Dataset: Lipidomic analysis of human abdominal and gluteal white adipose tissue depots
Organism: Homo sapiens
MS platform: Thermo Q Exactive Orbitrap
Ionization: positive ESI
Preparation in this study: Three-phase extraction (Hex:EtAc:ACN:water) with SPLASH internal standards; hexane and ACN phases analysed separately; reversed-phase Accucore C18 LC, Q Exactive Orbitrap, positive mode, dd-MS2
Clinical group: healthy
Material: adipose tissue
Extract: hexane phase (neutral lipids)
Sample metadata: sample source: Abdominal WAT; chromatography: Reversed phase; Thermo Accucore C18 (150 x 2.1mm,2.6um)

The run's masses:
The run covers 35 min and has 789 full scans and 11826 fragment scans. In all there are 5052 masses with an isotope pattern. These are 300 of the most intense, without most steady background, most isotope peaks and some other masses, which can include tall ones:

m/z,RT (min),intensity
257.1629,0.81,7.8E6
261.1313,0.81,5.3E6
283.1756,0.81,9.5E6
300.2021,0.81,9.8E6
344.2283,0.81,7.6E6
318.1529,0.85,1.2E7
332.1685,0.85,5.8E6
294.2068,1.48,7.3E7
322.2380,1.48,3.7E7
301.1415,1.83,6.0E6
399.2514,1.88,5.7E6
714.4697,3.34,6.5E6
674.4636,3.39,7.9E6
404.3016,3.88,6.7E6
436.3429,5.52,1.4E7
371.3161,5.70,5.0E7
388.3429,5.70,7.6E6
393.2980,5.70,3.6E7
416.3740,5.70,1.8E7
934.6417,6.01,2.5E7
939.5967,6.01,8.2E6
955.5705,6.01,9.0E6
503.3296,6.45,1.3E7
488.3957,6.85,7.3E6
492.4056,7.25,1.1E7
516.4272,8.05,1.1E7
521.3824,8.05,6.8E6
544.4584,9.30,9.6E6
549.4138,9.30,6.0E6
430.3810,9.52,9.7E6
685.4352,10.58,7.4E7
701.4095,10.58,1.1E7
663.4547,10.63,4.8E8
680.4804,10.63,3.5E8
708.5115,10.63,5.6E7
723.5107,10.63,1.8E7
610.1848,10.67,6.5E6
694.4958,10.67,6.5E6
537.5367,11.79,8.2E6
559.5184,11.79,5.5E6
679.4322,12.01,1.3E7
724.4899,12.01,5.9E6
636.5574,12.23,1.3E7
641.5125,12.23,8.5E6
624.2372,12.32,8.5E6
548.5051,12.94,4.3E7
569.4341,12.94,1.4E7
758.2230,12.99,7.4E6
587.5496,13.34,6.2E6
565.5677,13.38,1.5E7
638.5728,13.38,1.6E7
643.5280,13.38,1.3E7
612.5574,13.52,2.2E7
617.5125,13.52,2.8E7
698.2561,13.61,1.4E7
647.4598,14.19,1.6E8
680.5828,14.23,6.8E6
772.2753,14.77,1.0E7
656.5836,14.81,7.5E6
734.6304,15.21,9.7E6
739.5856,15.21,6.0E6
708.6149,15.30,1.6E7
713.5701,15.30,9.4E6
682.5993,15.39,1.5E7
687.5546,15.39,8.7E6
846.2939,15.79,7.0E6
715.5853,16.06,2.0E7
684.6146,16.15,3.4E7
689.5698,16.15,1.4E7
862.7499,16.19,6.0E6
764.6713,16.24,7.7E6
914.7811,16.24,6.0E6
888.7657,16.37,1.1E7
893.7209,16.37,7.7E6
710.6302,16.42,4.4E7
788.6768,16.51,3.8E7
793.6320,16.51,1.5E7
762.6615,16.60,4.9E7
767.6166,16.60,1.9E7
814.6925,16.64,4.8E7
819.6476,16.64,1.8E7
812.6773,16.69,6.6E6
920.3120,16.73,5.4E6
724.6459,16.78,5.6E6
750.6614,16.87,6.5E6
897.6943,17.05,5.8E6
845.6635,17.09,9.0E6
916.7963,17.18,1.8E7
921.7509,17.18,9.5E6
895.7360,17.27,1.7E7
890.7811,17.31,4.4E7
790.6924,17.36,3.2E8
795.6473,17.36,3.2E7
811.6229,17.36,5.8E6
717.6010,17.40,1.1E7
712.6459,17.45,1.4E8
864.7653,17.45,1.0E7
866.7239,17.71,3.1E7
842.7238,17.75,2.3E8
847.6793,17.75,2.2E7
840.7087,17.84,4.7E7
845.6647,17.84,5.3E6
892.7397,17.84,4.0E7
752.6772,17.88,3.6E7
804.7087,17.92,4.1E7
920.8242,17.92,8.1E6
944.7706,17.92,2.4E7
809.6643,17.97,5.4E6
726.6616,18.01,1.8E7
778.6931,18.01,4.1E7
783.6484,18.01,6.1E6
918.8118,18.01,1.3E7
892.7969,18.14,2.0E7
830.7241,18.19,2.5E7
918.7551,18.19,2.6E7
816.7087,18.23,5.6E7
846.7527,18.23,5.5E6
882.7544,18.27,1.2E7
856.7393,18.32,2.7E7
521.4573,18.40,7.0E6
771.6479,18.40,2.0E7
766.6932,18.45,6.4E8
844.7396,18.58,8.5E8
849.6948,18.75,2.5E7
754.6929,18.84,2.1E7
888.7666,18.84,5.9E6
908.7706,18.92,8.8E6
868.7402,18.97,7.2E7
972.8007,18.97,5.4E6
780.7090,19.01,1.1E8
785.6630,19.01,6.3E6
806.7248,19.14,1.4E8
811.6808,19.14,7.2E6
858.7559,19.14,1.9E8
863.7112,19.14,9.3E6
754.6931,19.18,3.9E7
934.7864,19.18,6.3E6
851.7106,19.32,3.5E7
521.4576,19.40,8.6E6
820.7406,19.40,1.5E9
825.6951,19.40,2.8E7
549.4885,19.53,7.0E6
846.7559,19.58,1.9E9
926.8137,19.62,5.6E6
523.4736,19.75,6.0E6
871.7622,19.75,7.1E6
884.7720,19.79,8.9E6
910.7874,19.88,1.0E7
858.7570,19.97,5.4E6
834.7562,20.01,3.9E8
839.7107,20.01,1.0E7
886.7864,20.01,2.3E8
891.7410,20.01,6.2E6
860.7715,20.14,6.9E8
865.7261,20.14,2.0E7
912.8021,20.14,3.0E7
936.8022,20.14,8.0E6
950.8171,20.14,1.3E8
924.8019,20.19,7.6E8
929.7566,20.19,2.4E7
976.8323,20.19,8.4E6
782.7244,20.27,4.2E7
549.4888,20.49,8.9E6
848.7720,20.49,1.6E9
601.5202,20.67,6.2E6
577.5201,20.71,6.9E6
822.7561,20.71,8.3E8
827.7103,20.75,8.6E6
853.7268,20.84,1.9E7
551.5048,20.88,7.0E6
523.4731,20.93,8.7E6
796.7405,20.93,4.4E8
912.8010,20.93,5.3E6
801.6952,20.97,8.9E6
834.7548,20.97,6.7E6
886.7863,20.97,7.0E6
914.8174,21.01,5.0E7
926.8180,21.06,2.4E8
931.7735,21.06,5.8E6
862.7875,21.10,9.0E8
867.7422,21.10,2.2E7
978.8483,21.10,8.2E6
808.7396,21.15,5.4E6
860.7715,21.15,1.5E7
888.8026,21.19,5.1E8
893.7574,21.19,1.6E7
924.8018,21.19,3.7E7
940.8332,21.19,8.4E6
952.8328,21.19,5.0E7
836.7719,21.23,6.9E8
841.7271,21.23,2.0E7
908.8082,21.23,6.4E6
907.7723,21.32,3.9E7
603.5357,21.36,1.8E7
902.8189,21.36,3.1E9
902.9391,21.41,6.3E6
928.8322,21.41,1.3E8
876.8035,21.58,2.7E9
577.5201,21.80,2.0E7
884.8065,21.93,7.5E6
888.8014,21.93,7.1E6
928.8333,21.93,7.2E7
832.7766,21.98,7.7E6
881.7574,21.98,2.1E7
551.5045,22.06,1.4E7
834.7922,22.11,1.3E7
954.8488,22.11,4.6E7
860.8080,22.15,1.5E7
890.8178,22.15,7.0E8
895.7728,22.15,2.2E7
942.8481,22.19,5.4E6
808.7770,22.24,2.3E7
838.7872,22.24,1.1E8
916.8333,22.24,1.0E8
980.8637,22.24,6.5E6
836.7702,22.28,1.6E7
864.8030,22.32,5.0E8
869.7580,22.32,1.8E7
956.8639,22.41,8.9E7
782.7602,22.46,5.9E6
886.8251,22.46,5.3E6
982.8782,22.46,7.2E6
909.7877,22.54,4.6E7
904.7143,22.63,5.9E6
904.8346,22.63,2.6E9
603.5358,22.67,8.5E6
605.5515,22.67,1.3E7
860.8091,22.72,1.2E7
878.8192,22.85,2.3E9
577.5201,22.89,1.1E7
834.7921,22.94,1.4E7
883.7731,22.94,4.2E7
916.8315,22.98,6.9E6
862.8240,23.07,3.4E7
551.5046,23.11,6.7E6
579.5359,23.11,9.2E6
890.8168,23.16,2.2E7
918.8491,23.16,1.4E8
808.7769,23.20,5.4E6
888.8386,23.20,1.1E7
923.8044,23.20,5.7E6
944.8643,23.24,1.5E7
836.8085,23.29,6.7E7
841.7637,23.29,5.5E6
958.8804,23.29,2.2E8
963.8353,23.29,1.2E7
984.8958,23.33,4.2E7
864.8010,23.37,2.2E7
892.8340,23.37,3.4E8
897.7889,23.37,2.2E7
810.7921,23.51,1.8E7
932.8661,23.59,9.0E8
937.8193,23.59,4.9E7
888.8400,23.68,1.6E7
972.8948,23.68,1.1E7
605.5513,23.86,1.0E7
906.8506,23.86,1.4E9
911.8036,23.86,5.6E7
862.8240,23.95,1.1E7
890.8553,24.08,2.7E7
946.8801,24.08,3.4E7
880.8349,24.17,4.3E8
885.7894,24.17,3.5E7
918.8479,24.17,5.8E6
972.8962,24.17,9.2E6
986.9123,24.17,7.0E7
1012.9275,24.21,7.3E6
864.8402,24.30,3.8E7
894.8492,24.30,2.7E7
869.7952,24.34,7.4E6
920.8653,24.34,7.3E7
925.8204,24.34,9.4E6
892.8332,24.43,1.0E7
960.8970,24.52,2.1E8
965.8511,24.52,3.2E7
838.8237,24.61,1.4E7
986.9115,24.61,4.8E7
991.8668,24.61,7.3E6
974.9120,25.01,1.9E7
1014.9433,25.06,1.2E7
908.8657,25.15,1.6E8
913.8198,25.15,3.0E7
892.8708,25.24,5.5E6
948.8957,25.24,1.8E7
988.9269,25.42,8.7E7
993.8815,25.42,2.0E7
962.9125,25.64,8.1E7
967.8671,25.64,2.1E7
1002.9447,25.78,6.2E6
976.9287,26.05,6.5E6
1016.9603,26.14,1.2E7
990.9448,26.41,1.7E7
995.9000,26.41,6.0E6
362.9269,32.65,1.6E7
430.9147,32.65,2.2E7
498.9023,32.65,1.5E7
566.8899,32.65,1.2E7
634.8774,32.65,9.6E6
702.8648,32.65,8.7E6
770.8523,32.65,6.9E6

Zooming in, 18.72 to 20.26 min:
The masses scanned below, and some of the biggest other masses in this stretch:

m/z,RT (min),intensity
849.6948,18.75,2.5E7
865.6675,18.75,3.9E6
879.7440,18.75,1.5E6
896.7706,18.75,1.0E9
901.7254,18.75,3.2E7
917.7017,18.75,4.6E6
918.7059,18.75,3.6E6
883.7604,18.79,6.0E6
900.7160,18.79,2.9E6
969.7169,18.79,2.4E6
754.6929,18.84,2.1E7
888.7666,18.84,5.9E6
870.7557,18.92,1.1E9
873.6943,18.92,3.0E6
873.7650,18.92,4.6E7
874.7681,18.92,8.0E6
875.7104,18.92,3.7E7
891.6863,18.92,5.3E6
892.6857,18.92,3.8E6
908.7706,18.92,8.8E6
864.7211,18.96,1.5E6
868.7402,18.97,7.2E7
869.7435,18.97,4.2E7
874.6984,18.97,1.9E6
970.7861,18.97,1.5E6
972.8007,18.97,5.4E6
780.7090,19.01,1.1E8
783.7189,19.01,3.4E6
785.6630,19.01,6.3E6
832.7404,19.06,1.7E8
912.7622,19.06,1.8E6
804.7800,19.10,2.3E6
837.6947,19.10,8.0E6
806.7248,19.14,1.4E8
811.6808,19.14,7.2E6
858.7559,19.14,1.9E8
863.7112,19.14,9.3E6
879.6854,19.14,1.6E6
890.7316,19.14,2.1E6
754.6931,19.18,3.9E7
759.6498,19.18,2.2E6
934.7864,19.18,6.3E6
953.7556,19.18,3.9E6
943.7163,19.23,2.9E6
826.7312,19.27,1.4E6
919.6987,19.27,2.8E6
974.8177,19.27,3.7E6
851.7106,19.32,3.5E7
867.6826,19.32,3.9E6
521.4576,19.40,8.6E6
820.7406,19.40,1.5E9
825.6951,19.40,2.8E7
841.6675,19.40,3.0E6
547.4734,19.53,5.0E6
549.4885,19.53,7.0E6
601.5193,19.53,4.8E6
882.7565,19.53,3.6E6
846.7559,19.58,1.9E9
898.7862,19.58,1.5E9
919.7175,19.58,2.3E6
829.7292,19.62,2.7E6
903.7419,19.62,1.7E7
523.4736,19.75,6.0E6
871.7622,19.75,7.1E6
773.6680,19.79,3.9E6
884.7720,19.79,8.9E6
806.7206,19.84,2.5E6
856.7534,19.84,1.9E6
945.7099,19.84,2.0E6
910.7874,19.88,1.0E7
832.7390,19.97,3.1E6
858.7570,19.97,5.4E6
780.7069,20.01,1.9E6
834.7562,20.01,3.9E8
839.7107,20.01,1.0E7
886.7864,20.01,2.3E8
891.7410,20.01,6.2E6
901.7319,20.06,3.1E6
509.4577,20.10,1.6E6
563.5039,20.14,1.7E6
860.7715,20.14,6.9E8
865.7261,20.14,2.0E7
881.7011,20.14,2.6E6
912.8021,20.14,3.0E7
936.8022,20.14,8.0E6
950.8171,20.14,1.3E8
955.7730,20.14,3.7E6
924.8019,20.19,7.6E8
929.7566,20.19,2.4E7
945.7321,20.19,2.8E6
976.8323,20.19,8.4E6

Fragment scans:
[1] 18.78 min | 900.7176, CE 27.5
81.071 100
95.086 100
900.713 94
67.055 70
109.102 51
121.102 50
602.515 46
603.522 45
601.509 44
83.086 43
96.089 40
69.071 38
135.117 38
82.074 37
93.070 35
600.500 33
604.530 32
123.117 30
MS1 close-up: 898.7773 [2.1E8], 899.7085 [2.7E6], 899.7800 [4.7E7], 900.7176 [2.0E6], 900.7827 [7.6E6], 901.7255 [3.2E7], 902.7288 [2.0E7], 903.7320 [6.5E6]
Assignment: Low-mass fragments fit 109.102 C8H13+, 95.086 C7H11+, 93.070 C7H9+, 83.086 C6H11+, 81.071 C6H9+, 69.071 C5H9+, 67.055 C5H7+. The spectrum may be mixed.

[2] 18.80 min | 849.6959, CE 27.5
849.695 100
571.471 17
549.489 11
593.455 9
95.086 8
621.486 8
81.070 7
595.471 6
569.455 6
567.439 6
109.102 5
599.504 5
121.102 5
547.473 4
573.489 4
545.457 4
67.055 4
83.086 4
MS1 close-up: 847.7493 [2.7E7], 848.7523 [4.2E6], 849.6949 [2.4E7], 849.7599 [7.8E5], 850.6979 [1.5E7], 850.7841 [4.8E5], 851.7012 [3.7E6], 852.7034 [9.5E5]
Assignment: Ion formula probably C53H94NaO6+.
Peaks:
- m/z 67.055 C5H7+
- m/z 81.070 C6H9+
- m/z 83.086 C6H11+
- m/z 95.086 C7H11+
- m/z 109.102 C8H13+
- m/z 567.439 C35H60NaO4+
- m/z 569.455 C35H62NaO4+
- m/z 571.471 C35H64NaO4+
- m/z 593.455 C37H62NaO4+
- m/z 595.471 C37H64NaO4+
- m/z 621.486 C39H66NaO4+
- m/z 849.695 C53H94NaO6+ (precursor)

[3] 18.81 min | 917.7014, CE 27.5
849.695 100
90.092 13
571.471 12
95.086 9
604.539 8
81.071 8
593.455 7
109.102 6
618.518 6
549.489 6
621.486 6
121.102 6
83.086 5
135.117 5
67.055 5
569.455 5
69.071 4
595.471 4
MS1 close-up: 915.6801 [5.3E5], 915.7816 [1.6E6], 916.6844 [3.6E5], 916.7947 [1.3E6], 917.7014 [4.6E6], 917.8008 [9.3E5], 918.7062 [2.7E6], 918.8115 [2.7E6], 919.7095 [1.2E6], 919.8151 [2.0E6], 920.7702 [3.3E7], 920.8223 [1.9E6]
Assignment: Ion formula C57H98KO6+; adduct and structure open. This ion alone may not settle the call.

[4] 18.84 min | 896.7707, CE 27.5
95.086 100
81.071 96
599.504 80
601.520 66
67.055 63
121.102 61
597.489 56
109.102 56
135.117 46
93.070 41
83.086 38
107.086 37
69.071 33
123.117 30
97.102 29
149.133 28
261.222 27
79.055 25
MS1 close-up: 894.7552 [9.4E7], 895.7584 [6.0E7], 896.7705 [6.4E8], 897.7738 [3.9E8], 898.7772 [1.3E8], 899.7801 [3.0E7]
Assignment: Comes out with scan 3, and the two masses fit one molecule, C57H98O6, as [M+K]+ there and [M+NH4]+ here. Lipid: TG 54:6 (C57H98O6, [M+NH4]+).
Peaks:
- m/z 67.055 C5H7+
- m/z 69.071 C5H9+
- m/z 79.055 C6H7+
- m/z 81.071 C6H9+
- m/z 83.086 C6H11+
- m/z 93.070 C7H9+
- m/z 95.086 C7H11+
- m/z 97.102 C7H13+
- m/z 107.086 C8H11+
- m/z 109.102 C8H13+
- m/z 261.222 C18H29O+
- m/z 597.489 C39H65O4+
- m/z 599.504 C39H67O4+
- m/z 601.520 C39H69O4+

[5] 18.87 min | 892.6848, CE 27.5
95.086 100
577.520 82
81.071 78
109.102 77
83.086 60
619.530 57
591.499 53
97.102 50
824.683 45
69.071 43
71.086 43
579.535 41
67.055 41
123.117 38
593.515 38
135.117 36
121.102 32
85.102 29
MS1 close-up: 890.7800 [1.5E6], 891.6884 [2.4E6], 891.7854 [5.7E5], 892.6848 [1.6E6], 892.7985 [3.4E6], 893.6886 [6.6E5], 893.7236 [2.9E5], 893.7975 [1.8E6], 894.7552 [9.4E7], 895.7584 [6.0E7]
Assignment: Low-mass fragments fit 109.102 C8H13+, 97.102 C7H13+, 95.086 C7H11+, 85.102 C6H13+, 83.086 C6H11+, 81.071 C6H9+, 71.086 C5H11+, 69.071 C5H9+, 67.055 C5H7+. The spectrum may be mixed.

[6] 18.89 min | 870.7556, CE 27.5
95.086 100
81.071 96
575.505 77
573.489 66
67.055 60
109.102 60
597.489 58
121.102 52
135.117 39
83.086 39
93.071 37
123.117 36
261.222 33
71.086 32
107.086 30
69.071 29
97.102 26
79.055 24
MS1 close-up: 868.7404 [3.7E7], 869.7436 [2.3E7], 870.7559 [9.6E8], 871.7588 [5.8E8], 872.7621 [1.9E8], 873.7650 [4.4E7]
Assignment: Level 3: TG 52:5 | C55H96O6 | [M+NH4]+.
Peaks:
- m/z 67.055 C5H7+
- m/z 69.071 C5H9+
- m/z 71.086 C5H11+
- m/z 79.055 C6H7+
- m/z 81.071 C6H9+
- m/z 83.086 C6H11+
- m/z 93.071 C7H9+
- m/z 95.086 C7H11+
- m/z 97.102 C7H13+
- m/z 107.086 C8H11+
- m/z 109.102 C8H13+
- m/z 261.222 C18H29O+
- m/z 573.489 C37H65O4+
- m/z 575.505 C37H67O4+
- m/z 597.489 C39H65O4+

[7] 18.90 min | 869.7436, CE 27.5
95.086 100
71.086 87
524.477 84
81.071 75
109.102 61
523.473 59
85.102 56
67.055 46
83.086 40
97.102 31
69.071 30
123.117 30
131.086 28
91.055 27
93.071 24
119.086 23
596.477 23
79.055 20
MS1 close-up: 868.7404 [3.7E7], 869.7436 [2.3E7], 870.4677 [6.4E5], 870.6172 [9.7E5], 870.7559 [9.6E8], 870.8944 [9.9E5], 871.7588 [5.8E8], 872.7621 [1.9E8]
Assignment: Ion formula probably C55H98NO6+.

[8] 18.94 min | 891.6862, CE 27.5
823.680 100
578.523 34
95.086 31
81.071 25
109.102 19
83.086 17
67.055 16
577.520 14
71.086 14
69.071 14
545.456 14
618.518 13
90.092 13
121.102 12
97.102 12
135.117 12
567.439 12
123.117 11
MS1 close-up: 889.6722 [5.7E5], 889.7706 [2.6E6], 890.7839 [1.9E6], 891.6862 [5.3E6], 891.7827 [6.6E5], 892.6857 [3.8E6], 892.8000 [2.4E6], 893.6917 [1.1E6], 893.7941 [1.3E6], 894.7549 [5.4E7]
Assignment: Comes out with scan 6, and together they fit one molecule, C55H96O6, as [M+NH4]+ there and [M+K]+ here. That would make the ion C55H96KO6+.
Peaks:
- m/z 67.055 C5H7+
- m/z 69.071 C5H9+
- m/z 71.086 C5H11+
- m/z 81.071 C6H9+
- m/z 83.086 C6H11+
- m/z 95.086 C7H11+
- m/z 97.102 C7H13+
- m/z 109.102 C8H13+
- m/z 578.523 C39H71K+•
- m/z 618.518 C41H71KO+•

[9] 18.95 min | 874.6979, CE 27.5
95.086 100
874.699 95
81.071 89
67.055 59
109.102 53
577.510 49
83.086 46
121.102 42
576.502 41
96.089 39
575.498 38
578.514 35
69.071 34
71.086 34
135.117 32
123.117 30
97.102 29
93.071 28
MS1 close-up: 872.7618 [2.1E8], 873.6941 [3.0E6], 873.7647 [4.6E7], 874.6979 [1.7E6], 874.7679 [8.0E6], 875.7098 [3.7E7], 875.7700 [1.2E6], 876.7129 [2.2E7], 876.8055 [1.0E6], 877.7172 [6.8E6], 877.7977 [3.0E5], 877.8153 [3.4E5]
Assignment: Low-mass fragments fit 109.102 C8H13+, 97.102 C7H13+, 95.086 C7H11+, 93.071 C7H9+, 83.086 C6H11+, 81.071 C6H9+, 71.086 C5H11+, 69.071 C5H9+, 67.055 C5H7+. The spectrum may be mixed.

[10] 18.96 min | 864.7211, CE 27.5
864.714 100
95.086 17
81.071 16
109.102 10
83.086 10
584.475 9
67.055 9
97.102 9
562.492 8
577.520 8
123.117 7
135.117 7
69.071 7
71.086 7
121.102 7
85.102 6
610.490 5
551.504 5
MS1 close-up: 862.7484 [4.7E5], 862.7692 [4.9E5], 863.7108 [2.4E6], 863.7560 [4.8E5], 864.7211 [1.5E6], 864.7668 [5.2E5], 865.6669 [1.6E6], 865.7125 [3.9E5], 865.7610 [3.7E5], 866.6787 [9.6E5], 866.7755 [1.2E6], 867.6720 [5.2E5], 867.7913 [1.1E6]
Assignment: Low-mass fragments fit 109.102 C8H13+, 97.102 C7H13+, 95.086 C7H11+, 85.102 C6H13+, 83.086 C6H11+, 81.071 C6H9+, 71.086 C5H11+, 69.071 C5H9+, 67.055 C5H7+.

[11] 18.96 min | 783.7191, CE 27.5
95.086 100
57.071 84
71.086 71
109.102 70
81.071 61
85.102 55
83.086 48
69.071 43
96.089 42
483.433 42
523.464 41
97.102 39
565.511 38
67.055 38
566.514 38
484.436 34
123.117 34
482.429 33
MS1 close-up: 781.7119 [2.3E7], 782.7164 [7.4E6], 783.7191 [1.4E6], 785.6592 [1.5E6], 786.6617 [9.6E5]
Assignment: Ion formula C47H95N2O6+; adduct and structure open. This ion alone may not settle the call.
Peaks:
- m/z 57.071 C4H9+
- m/z 67.055 C5H7+
- m/z 69.071 C5H9+
- m/z 71.086 C5H11+
- m/z 81.071 C6H9+
- m/z 83.086 C6H11+
- m/z 85.102 C6H13+
- m/z 95.086 C7H11+
- m/z 97.102 C7H13+
- m/z 109.102 C8H13+

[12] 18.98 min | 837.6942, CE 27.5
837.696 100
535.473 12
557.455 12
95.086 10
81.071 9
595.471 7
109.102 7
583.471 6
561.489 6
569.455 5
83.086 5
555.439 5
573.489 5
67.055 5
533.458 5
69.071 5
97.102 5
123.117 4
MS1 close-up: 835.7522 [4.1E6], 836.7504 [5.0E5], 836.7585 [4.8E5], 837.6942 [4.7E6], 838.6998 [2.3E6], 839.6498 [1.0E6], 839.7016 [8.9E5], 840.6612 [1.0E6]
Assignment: C52H94NaO6+; most likely C52H94O6 as [M+Na]+. No structure assigned. Class: Glycerolipids.
Peaks:
- m/z 67.055 C5H7+
- m/z 69.071 C5H9+
- m/z 81.071 C6H9+
- m/z 83.086 C6H11+
- m/z 95.086 C7H11+
- m/z 97.102 C7H13+
- m/z 109.102 C8H13+
- m/z 555.439 C34H60NaO4+
- m/z 557.455 C34H62NaO4+
- m/z 569.455 C35H62NaO4+
- m/z 583.471 C36H64NaO4+
- m/z 595.471 C37H64NaO4+
- m/z 837.696 C52H94NaO6+ (precursor)

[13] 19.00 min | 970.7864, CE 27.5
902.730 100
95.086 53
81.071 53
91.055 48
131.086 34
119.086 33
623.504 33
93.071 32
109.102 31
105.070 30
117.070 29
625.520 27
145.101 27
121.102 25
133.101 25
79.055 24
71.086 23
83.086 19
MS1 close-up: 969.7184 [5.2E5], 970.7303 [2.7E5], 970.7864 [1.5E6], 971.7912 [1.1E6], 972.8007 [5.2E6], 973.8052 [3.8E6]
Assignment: Ion formula C63H104NO6+; adduct and structure open. Class: Glycerolipids.
Peaks:
- m/z 71.086 C5H11+
- m/z 79.055 C6H7+
- m/z 81.071 C6H9+
- m/z 83.086 C6H11+
- m/z 91.055 C7H7+
- m/z 93.071 C7H9+
- m/z 95.086 C7H11+
- m/z 105.070 C8H9+
- m/z 109.102 C8H13+
- m/z 117.070 C9H9+
- m/z 119.086 C9H11+
- m/z 131.086 C10H11+
- m/z 133.101 C10H13+
- m/z 145.101 C11H13+
- m/z 623.504 C41H67O4+
- m/z 625.520 C41H69O4+
- m/z 902.730 C58H96NO6+ loss of C5H8

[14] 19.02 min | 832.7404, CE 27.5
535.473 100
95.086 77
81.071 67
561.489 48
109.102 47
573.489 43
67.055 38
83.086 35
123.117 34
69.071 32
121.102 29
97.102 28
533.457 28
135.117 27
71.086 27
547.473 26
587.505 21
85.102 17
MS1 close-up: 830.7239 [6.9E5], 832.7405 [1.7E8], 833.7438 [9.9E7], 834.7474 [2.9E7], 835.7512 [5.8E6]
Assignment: Elutes with scan 12, and together they fit one molecule, C52H94O6, as [M+Na]+ there and [M+NH4]+ here. Level 3: TG 49:3 | C52H94O6 | [M+NH4]+.
Peaks:
- m/z 67.055 C5H7+
- m/z 69.071 C5H9+
- m/z 71.086 C5H11+
- m/z 81.071 C6H9+
- m/z 83.086 C6H11+
- m/z 85.102 C6H13+
- m/z 95.086 C7H11+
- m/z 97.102 C7H13+
- m/z 109.102 C8H13+
- m/z 533.457 C34H61O4+
- m/z 535.473 C34H63O4+
- m/z 547.473 C35H63O4+
- m/z 561.489 C36H65O4+
- m/z 573.489 C37H65O4+
- m/z 587.505 C38H67O4+

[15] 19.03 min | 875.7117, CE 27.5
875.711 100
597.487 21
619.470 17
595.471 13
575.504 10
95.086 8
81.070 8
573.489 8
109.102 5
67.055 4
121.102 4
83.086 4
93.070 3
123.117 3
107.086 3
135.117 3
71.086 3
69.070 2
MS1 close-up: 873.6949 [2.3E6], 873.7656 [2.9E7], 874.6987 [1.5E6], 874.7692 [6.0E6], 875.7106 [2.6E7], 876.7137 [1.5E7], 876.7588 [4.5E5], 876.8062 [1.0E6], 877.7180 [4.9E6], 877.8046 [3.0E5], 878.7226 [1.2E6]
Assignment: Comes out with scan 6, and the two masses fit one molecule, C55H96O6, as [M+NH4]+ there and [M+Na]+ here. That would make the ion C55H96NaO6+.
Peaks:
- m/z 67.055 C5H7+
- m/z 69.070 C5H9+
- m/z 71.086 C5H11+
- m/z 81.070 C6H9+
- m/z 83.086 C6H11+
- m/z 93.070 C7H9+
- m/z 95.086 C7H11+
- m/z 107.086 C8H11+
- m/z 109.102 C8H13+
- m/z 595.471 C37H64NaO4+
- m/z 597.487 C37H66NaO4+
- m/z 619.470 C39H64NaO4+
- m/z 875.711 C55H96NaO6+ (precursor)

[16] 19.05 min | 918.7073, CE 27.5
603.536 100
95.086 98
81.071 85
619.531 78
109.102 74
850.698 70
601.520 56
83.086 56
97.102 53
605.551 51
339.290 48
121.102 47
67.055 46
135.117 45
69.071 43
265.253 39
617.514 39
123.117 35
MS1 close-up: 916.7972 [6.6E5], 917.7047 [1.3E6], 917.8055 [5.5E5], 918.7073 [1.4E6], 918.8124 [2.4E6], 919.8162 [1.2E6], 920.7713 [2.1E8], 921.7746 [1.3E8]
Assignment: Low-mass fragments fit 109.102 C8H13+, 97.102 C7H13+, 95.086 C7H11+, 83.086 C6H11+, 81.071 C6H9+, 69.071 C5H9+, 67.055 C5H7+. The spectrum may be mixed.

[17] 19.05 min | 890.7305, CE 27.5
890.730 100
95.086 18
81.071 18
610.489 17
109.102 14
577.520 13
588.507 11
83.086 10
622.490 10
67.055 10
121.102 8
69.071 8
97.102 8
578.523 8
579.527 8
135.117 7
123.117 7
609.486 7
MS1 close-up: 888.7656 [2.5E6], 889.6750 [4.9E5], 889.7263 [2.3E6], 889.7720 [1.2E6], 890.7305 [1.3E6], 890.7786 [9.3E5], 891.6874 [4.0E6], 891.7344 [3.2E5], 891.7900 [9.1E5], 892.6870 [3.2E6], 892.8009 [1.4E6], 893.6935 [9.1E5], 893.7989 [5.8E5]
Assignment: Low-mass fragments fit 109.102 C8H13+, 97.102 C7H13+, 95.086 C7H11+, 83.086 C6H11+, 81.071 C6H9+, 69.071 C5H9+, 67.055 C5H7+.

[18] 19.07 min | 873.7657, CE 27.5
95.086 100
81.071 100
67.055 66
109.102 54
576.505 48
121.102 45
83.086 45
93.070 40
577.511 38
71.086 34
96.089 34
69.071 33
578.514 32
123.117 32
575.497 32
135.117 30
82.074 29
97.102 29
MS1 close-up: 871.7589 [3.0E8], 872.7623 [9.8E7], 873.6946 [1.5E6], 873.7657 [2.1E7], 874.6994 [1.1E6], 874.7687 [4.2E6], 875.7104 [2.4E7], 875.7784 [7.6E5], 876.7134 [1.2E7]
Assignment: Ion formula C54H101N2O6+; adduct and structure open. This ion alone may not settle the call.
Peaks:
- m/z 67.055 C5H7+
- m/z 69.071 C5H9+
- m/z 71.086 C5H11+
- m/z 81.071 C6H9+
- m/z 83.086 C6H11+
- m/z 93.070 C7H9+
- m/z 95.086 C7H11+
- m/z 97.102 C7H13+
- m/z 109.102 C8H13+
- m/z 577.511 C36H67NO4+•

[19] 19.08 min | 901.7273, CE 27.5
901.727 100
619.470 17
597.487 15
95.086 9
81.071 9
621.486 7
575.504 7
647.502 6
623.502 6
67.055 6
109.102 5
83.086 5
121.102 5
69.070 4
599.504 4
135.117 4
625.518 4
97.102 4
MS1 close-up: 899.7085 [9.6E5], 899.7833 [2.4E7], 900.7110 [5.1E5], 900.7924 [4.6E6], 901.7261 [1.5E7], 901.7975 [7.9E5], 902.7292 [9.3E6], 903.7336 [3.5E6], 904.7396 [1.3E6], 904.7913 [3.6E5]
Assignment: This mass peaks at the same time as that of scan 4, and the two masses fit one molecule, C57H98O6, as [M+NH4]+ there and [M+Na]+ here. So this ion is probably C57H98NaO6+.
Peaks:
- m/z 67.055 C5H7+
- m/z 69.070 C5H9+
- m/z 81.071 C6H9+
- m/z 83.086 C6H11+
- m/z 95.086 C7H11+
- m/z 97.102 C7H13+
- m/z 109.102 C8H13+
- m/z 597.487 C37H66NaO4+
- m/z 599.504 C37H68NaO4+
- m/z 621.486 C39H66NaO4+
- m/z 623.502 C39H68NaO4+
- m/z 625.518 C39H70NaO4+
- m/z 901.727 C57H98NaO6+ (precursor)

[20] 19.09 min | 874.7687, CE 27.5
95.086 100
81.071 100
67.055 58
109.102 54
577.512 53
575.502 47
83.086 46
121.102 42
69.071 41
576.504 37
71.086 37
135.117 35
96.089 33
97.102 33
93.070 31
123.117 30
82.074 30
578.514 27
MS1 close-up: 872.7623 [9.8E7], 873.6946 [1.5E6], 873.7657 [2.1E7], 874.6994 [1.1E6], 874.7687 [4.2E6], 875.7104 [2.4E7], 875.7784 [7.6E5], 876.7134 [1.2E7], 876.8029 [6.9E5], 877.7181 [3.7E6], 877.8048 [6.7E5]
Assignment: Low-mass fragments fit 109.102 C8H13+, 97.102 C7H13+, 95.086 C7H11+, 93.070 C7H9+, 83.086 C6H11+, 81.071 C6H9+, 71.086 C5H11+, 69.071 C5H9+, 67.055 C5H7+.

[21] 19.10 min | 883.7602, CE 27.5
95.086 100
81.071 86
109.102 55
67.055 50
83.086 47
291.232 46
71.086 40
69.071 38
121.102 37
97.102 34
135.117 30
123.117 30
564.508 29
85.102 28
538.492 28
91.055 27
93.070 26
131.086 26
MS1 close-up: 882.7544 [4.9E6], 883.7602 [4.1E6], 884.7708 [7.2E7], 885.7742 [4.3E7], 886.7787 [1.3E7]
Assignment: Ion formula probably C56H100NO6+.

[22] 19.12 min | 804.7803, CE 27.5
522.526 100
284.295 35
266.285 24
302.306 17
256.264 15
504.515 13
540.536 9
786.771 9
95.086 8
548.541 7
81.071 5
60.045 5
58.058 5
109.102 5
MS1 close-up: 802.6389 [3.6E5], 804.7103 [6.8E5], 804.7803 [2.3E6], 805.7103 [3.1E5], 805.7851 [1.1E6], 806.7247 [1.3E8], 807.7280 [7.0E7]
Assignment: Ion formula probably C52H102NO4+. This scan alone may not settle the call.
Peaks:
- m/z 60.045 C2H6NO+
- m/z 81.071 C6H9+
- m/z 95.086 C7H11+
- m/z 109.102 C8H13+
- m/z 256.264 C16H34NO+
- m/z 266.285 C18H36N+
- m/z 284.295 C18H38NO+
- m/z 504.515 C34H66NO+
- m/z 522.526 C34H68NO2+
- m/z 540.536 C34H70NO3+
- m/z 548.541 C36H70NO2+

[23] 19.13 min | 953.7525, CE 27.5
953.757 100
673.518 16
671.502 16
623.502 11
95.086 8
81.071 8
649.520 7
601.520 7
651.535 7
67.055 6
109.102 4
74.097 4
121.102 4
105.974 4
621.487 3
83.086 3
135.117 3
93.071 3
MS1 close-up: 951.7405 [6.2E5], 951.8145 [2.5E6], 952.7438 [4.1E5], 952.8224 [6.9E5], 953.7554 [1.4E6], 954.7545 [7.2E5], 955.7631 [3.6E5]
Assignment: Low-mass fragments fit 109.102 C8H13+, 95.086 C7H11+, 93.071 C7H9+, 83.086 C6H11+, 81.071 C6H9+, 74.097 C4H12N+, 67.055 C5H7+.

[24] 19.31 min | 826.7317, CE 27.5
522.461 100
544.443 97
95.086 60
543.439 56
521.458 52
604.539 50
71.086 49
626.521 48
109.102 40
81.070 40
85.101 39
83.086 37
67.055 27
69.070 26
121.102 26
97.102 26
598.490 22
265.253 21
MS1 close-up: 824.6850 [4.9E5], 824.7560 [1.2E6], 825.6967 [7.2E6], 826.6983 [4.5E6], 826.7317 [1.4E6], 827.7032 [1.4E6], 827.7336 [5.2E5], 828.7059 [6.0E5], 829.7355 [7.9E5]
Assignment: Low-mass fragments fit 109.102 C8H13+, 97.102 C7H13+, 95.086 C7H11+, 85.101 C6H13+, 83.086 C6H11+, 81.070 C6H9+, 71.086 C5H11+, 69.070 C5H9+, 67.055 C5H7+. The spectrum may be mixed.

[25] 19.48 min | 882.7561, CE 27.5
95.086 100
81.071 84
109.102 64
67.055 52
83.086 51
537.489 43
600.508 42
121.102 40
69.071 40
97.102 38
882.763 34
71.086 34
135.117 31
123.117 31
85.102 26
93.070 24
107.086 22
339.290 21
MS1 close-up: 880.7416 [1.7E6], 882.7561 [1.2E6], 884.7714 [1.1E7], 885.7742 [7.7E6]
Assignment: C56H100NO6+; most likely C56H96O6 as [M+NH4]+. No structure assigned. Class: Glycerolipids.
Peaks:
- m/z 67.055 C5H7+
- m/z 69.071 C5H9+
- m/z 71.086 C5H11+
- m/z 81.071 C6H9+
- m/z 83.086 C6H11+
- m/z 85.102 C6H13+
- m/z 93.070 C7H9+
- m/z 95.086 C7H11+
- m/z 97.102 C7H13+
- m/z 107.086 C8H11+
- m/z 109.102 C8H13+
- m/z 339.290 C21H39O3+
- m/z 537.489 C34H65O4+
- m/z 882.763 C56H100NO6+ (precursor)

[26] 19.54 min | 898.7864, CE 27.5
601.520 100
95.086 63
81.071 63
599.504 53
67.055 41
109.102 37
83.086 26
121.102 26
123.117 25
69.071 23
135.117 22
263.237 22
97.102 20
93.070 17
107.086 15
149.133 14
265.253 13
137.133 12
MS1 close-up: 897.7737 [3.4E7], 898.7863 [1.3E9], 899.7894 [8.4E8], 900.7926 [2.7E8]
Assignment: Lipid: TG 54:5 (C57H100O6, [M+NH4]+).
Peaks:
- m/z 67.055 C5H7+
- m/z 69.071 C5H9+
- m/z 81.071 C6H9+
- m/z 83.086 C6H11+
- m/z 93.070 C7H9+
- m/z 95.086 C7H11+
- m/z 97.102 C7H13+
- m/z 107.086 C8H11+
- m/z 109.102 C8H13+
- m/z 263.237 C18H31O+
- m/z 599.504 C39H67O4+
- m/z 601.520 C39H69O4+

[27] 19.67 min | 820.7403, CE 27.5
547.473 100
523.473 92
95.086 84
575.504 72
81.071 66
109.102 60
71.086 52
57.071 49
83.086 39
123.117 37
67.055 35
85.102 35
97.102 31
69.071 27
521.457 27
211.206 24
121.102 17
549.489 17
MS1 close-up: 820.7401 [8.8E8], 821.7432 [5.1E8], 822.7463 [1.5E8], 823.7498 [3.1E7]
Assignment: [M+NH4]+ of TG 48:2, C51H94O6 (rule-based lipid annotation).
Peaks:
- m/z 57.071 C4H9+
- m/z 67.055 C5H7+
- m/z 69.071 C5H9+
- m/z 71.086 C5H11+
- m/z 81.071 C6H9+
- m/z 83.086 C6H11+
- m/z 85.102 C6H13+
- m/z 95.086 C7H11+
- m/z 97.102 C7H13+
- m/z 109.102 C8H13+
- m/z 211.206 C14H27O+
- m/z 521.457 C33H61O4+
- m/z 523.473 C33H63O4+
- m/z 547.473 C35H63O4+
- m/z 549.489 C35H65O4+
- m/z 575.504 C37H67O4+

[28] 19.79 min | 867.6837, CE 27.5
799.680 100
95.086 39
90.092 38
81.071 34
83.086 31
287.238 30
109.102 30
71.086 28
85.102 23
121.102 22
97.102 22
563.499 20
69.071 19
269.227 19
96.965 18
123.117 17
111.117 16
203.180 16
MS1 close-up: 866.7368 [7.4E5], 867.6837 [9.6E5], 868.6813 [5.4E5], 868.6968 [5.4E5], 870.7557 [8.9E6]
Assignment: Ion formula C53H96KO6+; adduct and structure open. Class: Glycerolipids. This ion alone may not settle the call.
Peaks:
- m/z 69.071 C5H9+
- m/z 71.086 C5H11+
- m/z 81.071 C6H9+
- m/z 83.086 C6H11+
- m/z 85.102 C6H13+
- m/z 95.086 C7H11+
- m/z 97.102 C7H13+
- m/z 109.102 C8H13+
- m/z 111.117 C8H15+
- m/z 203.180 C15H23+
- m/z 269.227 C20H29+
- m/z 287.238 C20H31O+
- m/z 563.499 C38H68K+

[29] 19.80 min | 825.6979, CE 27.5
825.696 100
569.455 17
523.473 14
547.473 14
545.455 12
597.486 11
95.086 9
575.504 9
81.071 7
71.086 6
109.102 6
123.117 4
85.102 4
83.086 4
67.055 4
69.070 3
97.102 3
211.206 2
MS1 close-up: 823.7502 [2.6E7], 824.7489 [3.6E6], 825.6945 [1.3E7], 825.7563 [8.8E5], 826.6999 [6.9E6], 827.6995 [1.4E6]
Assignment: Comes out with scan 27, and the two masses fit one molecule, C51H94O6, as [M+NH4]+ there and [M+Na]+ here. The ion is then C51H94NaO6+.
Peaks:
- m/z 67.055 C5H7+
- m/z 69.070 C5H9+
- m/z 71.086 C5H11+
- m/z 81.071 C6H9+
- m/z 83.086 C6H11+
- m/z 85.102 C6H13+
- m/z 95.086 C7H11+
- m/z 97.102 C7H13+
- m/z 109.102 C8H13+
- m/z 211.206 C14H27O+
- m/z 545.455 C33H62NaO4+
- m/z 569.455 C35H62NaO4+
- m/z 597.486 C37H66NaO4+
- m/z 825.696 C51H94NaO6+ (precursor)

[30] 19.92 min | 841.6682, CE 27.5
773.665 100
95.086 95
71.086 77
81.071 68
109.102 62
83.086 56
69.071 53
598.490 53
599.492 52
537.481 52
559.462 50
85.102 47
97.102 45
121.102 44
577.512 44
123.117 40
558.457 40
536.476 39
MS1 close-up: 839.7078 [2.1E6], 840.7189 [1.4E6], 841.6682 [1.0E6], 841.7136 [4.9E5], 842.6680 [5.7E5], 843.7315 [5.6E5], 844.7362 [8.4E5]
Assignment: This mass peaks at the same time as that of scan 27, and the two masses fit one molecule, C51H94O6, as [M+NH4]+ there and [M+K]+ here. The ion is then C51H94KO6+.
Peaks:
- m/z 69.071 C5H9+
- m/z 71.086 C5H11+
- m/z 81.071 C6H9+
- m/z 83.086 C6H11+
- m/z 85.102 C6H13+
- m/z 95.086 C7H11+
- m/z 97.102 C7H13+
- m/z 109.102 C8H13+
- m/z 536.476 C36H65K+•
- m/z 537.481 C36H66K+

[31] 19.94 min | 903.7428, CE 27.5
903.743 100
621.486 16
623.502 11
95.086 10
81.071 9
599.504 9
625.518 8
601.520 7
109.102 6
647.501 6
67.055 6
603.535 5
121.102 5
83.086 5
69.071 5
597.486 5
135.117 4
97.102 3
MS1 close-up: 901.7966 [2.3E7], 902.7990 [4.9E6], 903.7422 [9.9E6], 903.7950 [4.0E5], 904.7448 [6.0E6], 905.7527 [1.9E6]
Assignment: This mass peaks at the same time as that of scan 26, and together they fit one molecule, C57H100O6, as [M+NH4]+ there and [M+Na]+ here. That would make the ion C57H100NaO6+.
Peaks:
- m/z 67.055 C5H7+
- m/z 69.071 C5H9+
- m/z 81.071 C6H9+
- m/z 83.086 C6H11+
- m/z 95.086 C7H11+
- m/z 97.102 C7H13+
- m/z 109.102 C8H13+
- m/z 597.486 C37H66NaO4+
- m/z 599.504 C37H68NaO4+
- m/z 601.520 C37H70NaO4+
- m/z 603.535 C37H72NaO4+
- m/z 625.518 C39H70NaO4+
- m/z 903.743 C57H100NaO6+ (precursor)

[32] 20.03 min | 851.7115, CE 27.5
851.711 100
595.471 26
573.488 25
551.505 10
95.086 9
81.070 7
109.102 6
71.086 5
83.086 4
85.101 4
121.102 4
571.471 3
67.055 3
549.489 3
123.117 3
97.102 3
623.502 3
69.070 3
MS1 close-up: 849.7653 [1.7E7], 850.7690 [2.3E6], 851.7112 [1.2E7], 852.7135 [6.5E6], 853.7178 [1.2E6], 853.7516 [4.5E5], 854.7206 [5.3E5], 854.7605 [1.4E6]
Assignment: C53H96NaO6+; most likely C53H96O6 as [M+Na]+. No structure assigned. Class: Glycerolipids.
Peaks:
- m/z 67.055 C5H7+
- m/z 69.070 C5H9+
- m/z 71.086 C5H11+
- m/z 81.070 C6H9+
- m/z 83.086 C6H11+
- m/z 85.101 C6H13+
- m/z 95.086 C7H11+
- m/z 97.102 C7H13+
- m/z 109.102 C8H13+
- m/z 571.471 C35H64NaO4+
- m/z 573.488 C35H66NaO4+
- m/z 595.471 C37H64NaO4+
- m/z 623.502 C39H68NaO4+
- m/z 851.711 C53H96NaO6+ (precursor)

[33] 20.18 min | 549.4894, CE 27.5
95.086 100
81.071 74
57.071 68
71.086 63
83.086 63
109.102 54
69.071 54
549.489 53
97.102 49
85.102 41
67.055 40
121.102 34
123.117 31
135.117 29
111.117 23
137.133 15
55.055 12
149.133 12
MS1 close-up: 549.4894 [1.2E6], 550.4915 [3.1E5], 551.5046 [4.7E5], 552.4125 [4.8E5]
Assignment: C35H65O4+; most likely C35H66O5 as [M+H-H2O]+. No structure assigned. Class: Glycerolipids.
Peaks:
- m/z 55.055 C4H7+
- m/z 57.071 C4H9+
- m/z 67.055 C5H7+
- m/z 69.071 C5H9+
- m/z 71.086 C5H11+
- m/z 81.071 C6H9+
- m/z 83.086 C6H11+
- m/z 85.102 C6H13+
- m/z 95.086 C7H11+
- m/z 97.102 C7H13+
- m/z 109.102 C8H13+
- m/z 111.117 C8H15+
- m/z 549.489 C35H65O4+ (precursor)

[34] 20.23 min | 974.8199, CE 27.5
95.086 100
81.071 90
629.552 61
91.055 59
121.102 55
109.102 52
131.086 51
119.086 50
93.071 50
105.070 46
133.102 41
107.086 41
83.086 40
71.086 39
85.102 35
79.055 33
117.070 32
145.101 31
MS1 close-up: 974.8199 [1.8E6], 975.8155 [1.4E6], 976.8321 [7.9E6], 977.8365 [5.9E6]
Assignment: Ion formula C63H108NO6+; adduct and structure open. Class: Glycerolipids.
Peaks:
- m/z 71.086 C5H11+
- m/z 79.055 C6H7+
- m/z 81.071 C6H9+
- m/z 83.086 C6H11+
- m/z 85.102 C6H13+
- m/z 91.055 C7H7+
- m/z 93.071 C7H9+
- m/z 95.086 C7H11+
- m/z 105.070 C8H9+
- m/z 107.086 C8H11+
- m/z 109.102 C8H13+
- m/z 117.070 C9H9+
- m/z 119.086 C9H11+
- m/z 131.086 C10H11+
- m/z 133.102 C10H13+
- m/z 145.101 C11H13+
- m/z 629.552 C41H73O4+

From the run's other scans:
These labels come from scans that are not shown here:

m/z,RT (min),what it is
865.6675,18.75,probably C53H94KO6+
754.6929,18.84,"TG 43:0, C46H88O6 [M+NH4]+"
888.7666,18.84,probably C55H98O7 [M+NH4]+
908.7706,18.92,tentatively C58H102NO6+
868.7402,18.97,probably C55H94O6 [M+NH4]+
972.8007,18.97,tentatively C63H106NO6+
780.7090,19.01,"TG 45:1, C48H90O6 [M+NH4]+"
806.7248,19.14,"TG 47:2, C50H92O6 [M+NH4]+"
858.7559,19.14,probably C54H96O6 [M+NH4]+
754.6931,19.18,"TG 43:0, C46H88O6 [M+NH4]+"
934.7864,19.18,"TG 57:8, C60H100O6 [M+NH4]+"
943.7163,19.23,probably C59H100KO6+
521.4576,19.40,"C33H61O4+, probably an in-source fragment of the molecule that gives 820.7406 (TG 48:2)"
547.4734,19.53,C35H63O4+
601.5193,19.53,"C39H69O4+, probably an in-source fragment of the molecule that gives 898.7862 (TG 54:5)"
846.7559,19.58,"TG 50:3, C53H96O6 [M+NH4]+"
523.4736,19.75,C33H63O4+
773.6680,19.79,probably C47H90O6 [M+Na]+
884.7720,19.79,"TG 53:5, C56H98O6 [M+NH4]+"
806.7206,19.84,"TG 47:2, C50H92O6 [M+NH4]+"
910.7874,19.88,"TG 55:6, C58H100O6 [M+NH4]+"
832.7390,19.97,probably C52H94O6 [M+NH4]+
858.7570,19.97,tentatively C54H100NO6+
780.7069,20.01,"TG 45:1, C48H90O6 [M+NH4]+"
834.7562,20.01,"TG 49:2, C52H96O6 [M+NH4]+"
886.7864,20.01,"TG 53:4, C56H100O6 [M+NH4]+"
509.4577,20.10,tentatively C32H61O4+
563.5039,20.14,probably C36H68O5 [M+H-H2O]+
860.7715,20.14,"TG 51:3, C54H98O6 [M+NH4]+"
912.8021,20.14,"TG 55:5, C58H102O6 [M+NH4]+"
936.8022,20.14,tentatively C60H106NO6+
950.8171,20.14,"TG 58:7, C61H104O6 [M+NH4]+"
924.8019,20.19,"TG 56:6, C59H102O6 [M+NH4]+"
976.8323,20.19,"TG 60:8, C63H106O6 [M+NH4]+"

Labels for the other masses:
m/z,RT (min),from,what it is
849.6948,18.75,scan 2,tentatively C53H94NaO6+
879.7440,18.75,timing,probably [M+H]+ of the molecule that gives 896.7706 (TG 54:6)
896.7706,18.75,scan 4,"TG 54:6, C57H98O6 [M+NH4]+"
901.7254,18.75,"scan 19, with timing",probably [M+Na]+ of the molecule that gives 896.7706 (TG 54:6)
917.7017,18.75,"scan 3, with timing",probably [M+K]+ of the molecule that gives 896.7706 (TG 54:6)
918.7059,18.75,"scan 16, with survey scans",probably an isotope peak of 917.7017
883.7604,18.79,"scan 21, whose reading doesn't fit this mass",unassigned
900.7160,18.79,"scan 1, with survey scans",probably an isotope peak of 899.7116
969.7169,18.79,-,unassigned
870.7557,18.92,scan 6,"TG 52:5, C55H96O6 [M+NH4]+"
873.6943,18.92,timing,probably [M+Na]+ of the molecule that gives 868.7402 (C55H94O6)
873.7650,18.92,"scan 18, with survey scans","probably an isotope peak of 870.7557, and not the ion that its scan alone suggests"
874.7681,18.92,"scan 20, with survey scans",probably an isotope peak of 870.7557
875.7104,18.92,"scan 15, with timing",probably [M+Na]+ of the molecule that gives 870.7557 (TG 52:5)
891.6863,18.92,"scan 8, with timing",probably [M+K]+ of the molecule that gives 870.7557 (TG 52:5)
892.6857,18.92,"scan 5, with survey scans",probably an isotope peak of 891.6863
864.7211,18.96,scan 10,unassigned
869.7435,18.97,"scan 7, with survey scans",probably an isotope peak of 868.7402
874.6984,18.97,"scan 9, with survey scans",probably an isotope peak of 873.6943
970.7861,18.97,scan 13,C63H104NO6+
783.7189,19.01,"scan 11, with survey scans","probably an isotope peak of 780.7090, and not the ion that its scan alone suggests"
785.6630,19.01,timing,probably [M+Na]+ of the molecule that gives 780.7090 (TG 45:1)
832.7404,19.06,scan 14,"TG 49:3, C52H94O6 [M+NH4]+"
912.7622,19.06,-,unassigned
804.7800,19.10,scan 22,tentatively C52H102NO4+
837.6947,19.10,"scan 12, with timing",probably [M+Na]+ of the molecule that gives 832.7404 (TG 49:3)
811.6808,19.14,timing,probably [M+Na]+ of the molecule that gives 806.7248 (TG 47:2)
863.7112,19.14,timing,probably [M+Na]+ of the molecule that gives 858.7559 (C54H96O6)
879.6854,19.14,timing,probably [M+K]+ of the molecule that gives 858.7559 (C54H96O6)
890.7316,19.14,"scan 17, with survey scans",probably an isotope peak of 889.7263
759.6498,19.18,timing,probably [M+Na]+ of the molecule that gives 754.6931 (TG 43:0)
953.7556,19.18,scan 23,unassigned
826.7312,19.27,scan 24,unassigned
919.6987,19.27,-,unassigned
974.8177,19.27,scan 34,C63H108NO6+
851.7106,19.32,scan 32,probably C53H96O6 [M+Na]+
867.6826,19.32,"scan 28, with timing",probably [M+K]+ of the molecule that gives 851.7106 (C53H96O6)
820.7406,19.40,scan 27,"TG 48:2, C51H94O6 [M+NH4]+"
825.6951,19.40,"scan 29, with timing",probably [M+Na]+ of the molecule that gives 820.7406 (TG 48:2)
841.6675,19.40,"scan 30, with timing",probably [M+K]+ of the molecule that gives 820.7406 (TG 48:2)
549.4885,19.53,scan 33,probably C35H66O5 [M+H-H2O]+
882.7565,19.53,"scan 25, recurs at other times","probably C56H96O6 [M+NH4]+ (perhaps background, or a peak's tail)"
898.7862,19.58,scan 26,"TG 54:5, C57H100O6 [M+NH4]+"
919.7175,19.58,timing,probably [M+K]+ of the molecule that gives 898.7862 (TG 54:5)
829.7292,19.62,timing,probably [M+H]+ of the molecule that gives 846.7559 (TG 50:3)
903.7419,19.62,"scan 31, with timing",probably [M+Na]+ of the molecule that gives 898.7862 (TG 54:5)
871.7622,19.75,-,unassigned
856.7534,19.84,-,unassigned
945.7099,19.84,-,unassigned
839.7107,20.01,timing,probably [M+Na]+ of the molecule that gives 834.7562 (TG 49:2)
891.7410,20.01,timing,probably [M+Na]+ of the molecule that gives 886.7864 (TG 53:4)
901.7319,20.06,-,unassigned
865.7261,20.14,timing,probably [M+Na]+ of the molecule that gives 860.7715 (TG 51:3)
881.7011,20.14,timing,probably [M+K]+ of the molecule that gives 860.7715 (TG 51:3)
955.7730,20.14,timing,probably [M+Na]+ of the molecule that gives 950.8171 (TG 58:7)
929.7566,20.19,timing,probably [M+Na]+ of the molecule that gives 924.8019 (TG 56:6)
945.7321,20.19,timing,probably [M+K]+ of the molecule that gives 924.8019 (TG 56:6)

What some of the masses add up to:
- At 18.75 min, 4 masses probably come from one molecule, TG 54:6 (C57H98O6): 896.7706 [M+NH4]+, 879.7440 [M+H]+, 901.7254 [M+Na]+ and 917.7017 [M+K]+.
- At 18.92 min, 3 masses probably come from one molecule, TG 52:5 (C55H96O6): 870.7557 [M+NH4]+, 875.7104 [M+Na]+ and 891.6863 [M+K]+.
- At 18.97 min, 2 masses probably come from one molecule, C55H94O6: 868.7402 [M+NH4]+ and 873.6943 [M+Na]+.
- At 19.01 min, 2 masses probably come from one molecule, TG 45:1 (C48H90O6): 780.7090 [M+NH4]+ and 785.6630 [M+Na]+.
- At 19.06 min, 2 masses probably come from one molecule, TG 49:3 (C52H94O6): 832.7404 [M+NH4]+ and 837.6947 [M+Na]+.
- At 19.14 min, 2 masses probably come from one molecule, TG 47:2 (C50H92O6): 806.7248 [M+NH4]+ and 811.6808 [M+Na]+.
- At 19.14 min, 3 masses probably come from one molecule, C54H96O6: 858.7559 [M+NH4]+, 863.7112 [M+Na]+ and 879.6854 [M+K]+.
- At 19.18 min, 2 masses probably come from one molecule, TG 43:0 (C46H88O6): 754.6931 [M+NH4]+ and 759.6498 [M+Na]+.
- At 19.32 min, 2 masses probably come from one molecule, C53H96O6: 851.7106 [M+Na]+ and 867.6826 [M+K]+.
- At 19.40 min, 4 masses probably come from one molecule, TG 48:2 (C51H94O6): 820.7406 [M+NH4]+, 825.6951 [M+Na]+, 841.6675 [M+K]+ and 521.4576 fragment.
- At 19.58 min, 4 masses probably come from one molecule, TG 54:5 (C57H100O6): 898.7862 [M+NH4]+, 903.7419 [M+Na]+, 919.7175 [M+K]+ and 601.5193 fragment.
- At 19.58 min, 2 masses probably come from one molecule, TG 50:3 (C53H96O6): 846.7559 [M+NH4]+ and 829.7292 [M+H]+.
- At 20.01 min, 2 masses probably come from one molecule, TG 49:2 (C52H96O6): 834.7562 [M+NH4]+ and 839.7107 [M+Na]+.
- At 20.01 min, 2 masses probably come from one molecule, TG 53:4 (C56H100O6): 886.7864 [M+NH4]+ and 891.7410 [M+Na]+.
- At 20.14 min, 3 masses probably come from one molecule, TG 51:3 (C54H98O6): 860.7715 [M+NH4]+, 865.7261 [M+Na]+ and 881.7011 [M+K]+.
- At 20.14 min, 2 masses probably come from one molecule, TG 58:7 (C61H104O6): 950.8171 [M+NH4]+ and 955.7730 [M+Na]+.
- At 20.19 min, 3 masses probably come from one molecule, TG 56:6 (C59H102O6): 924.8019 [M+NH4]+, 929.7566 [M+Na]+ and 945.7321 [M+K]+.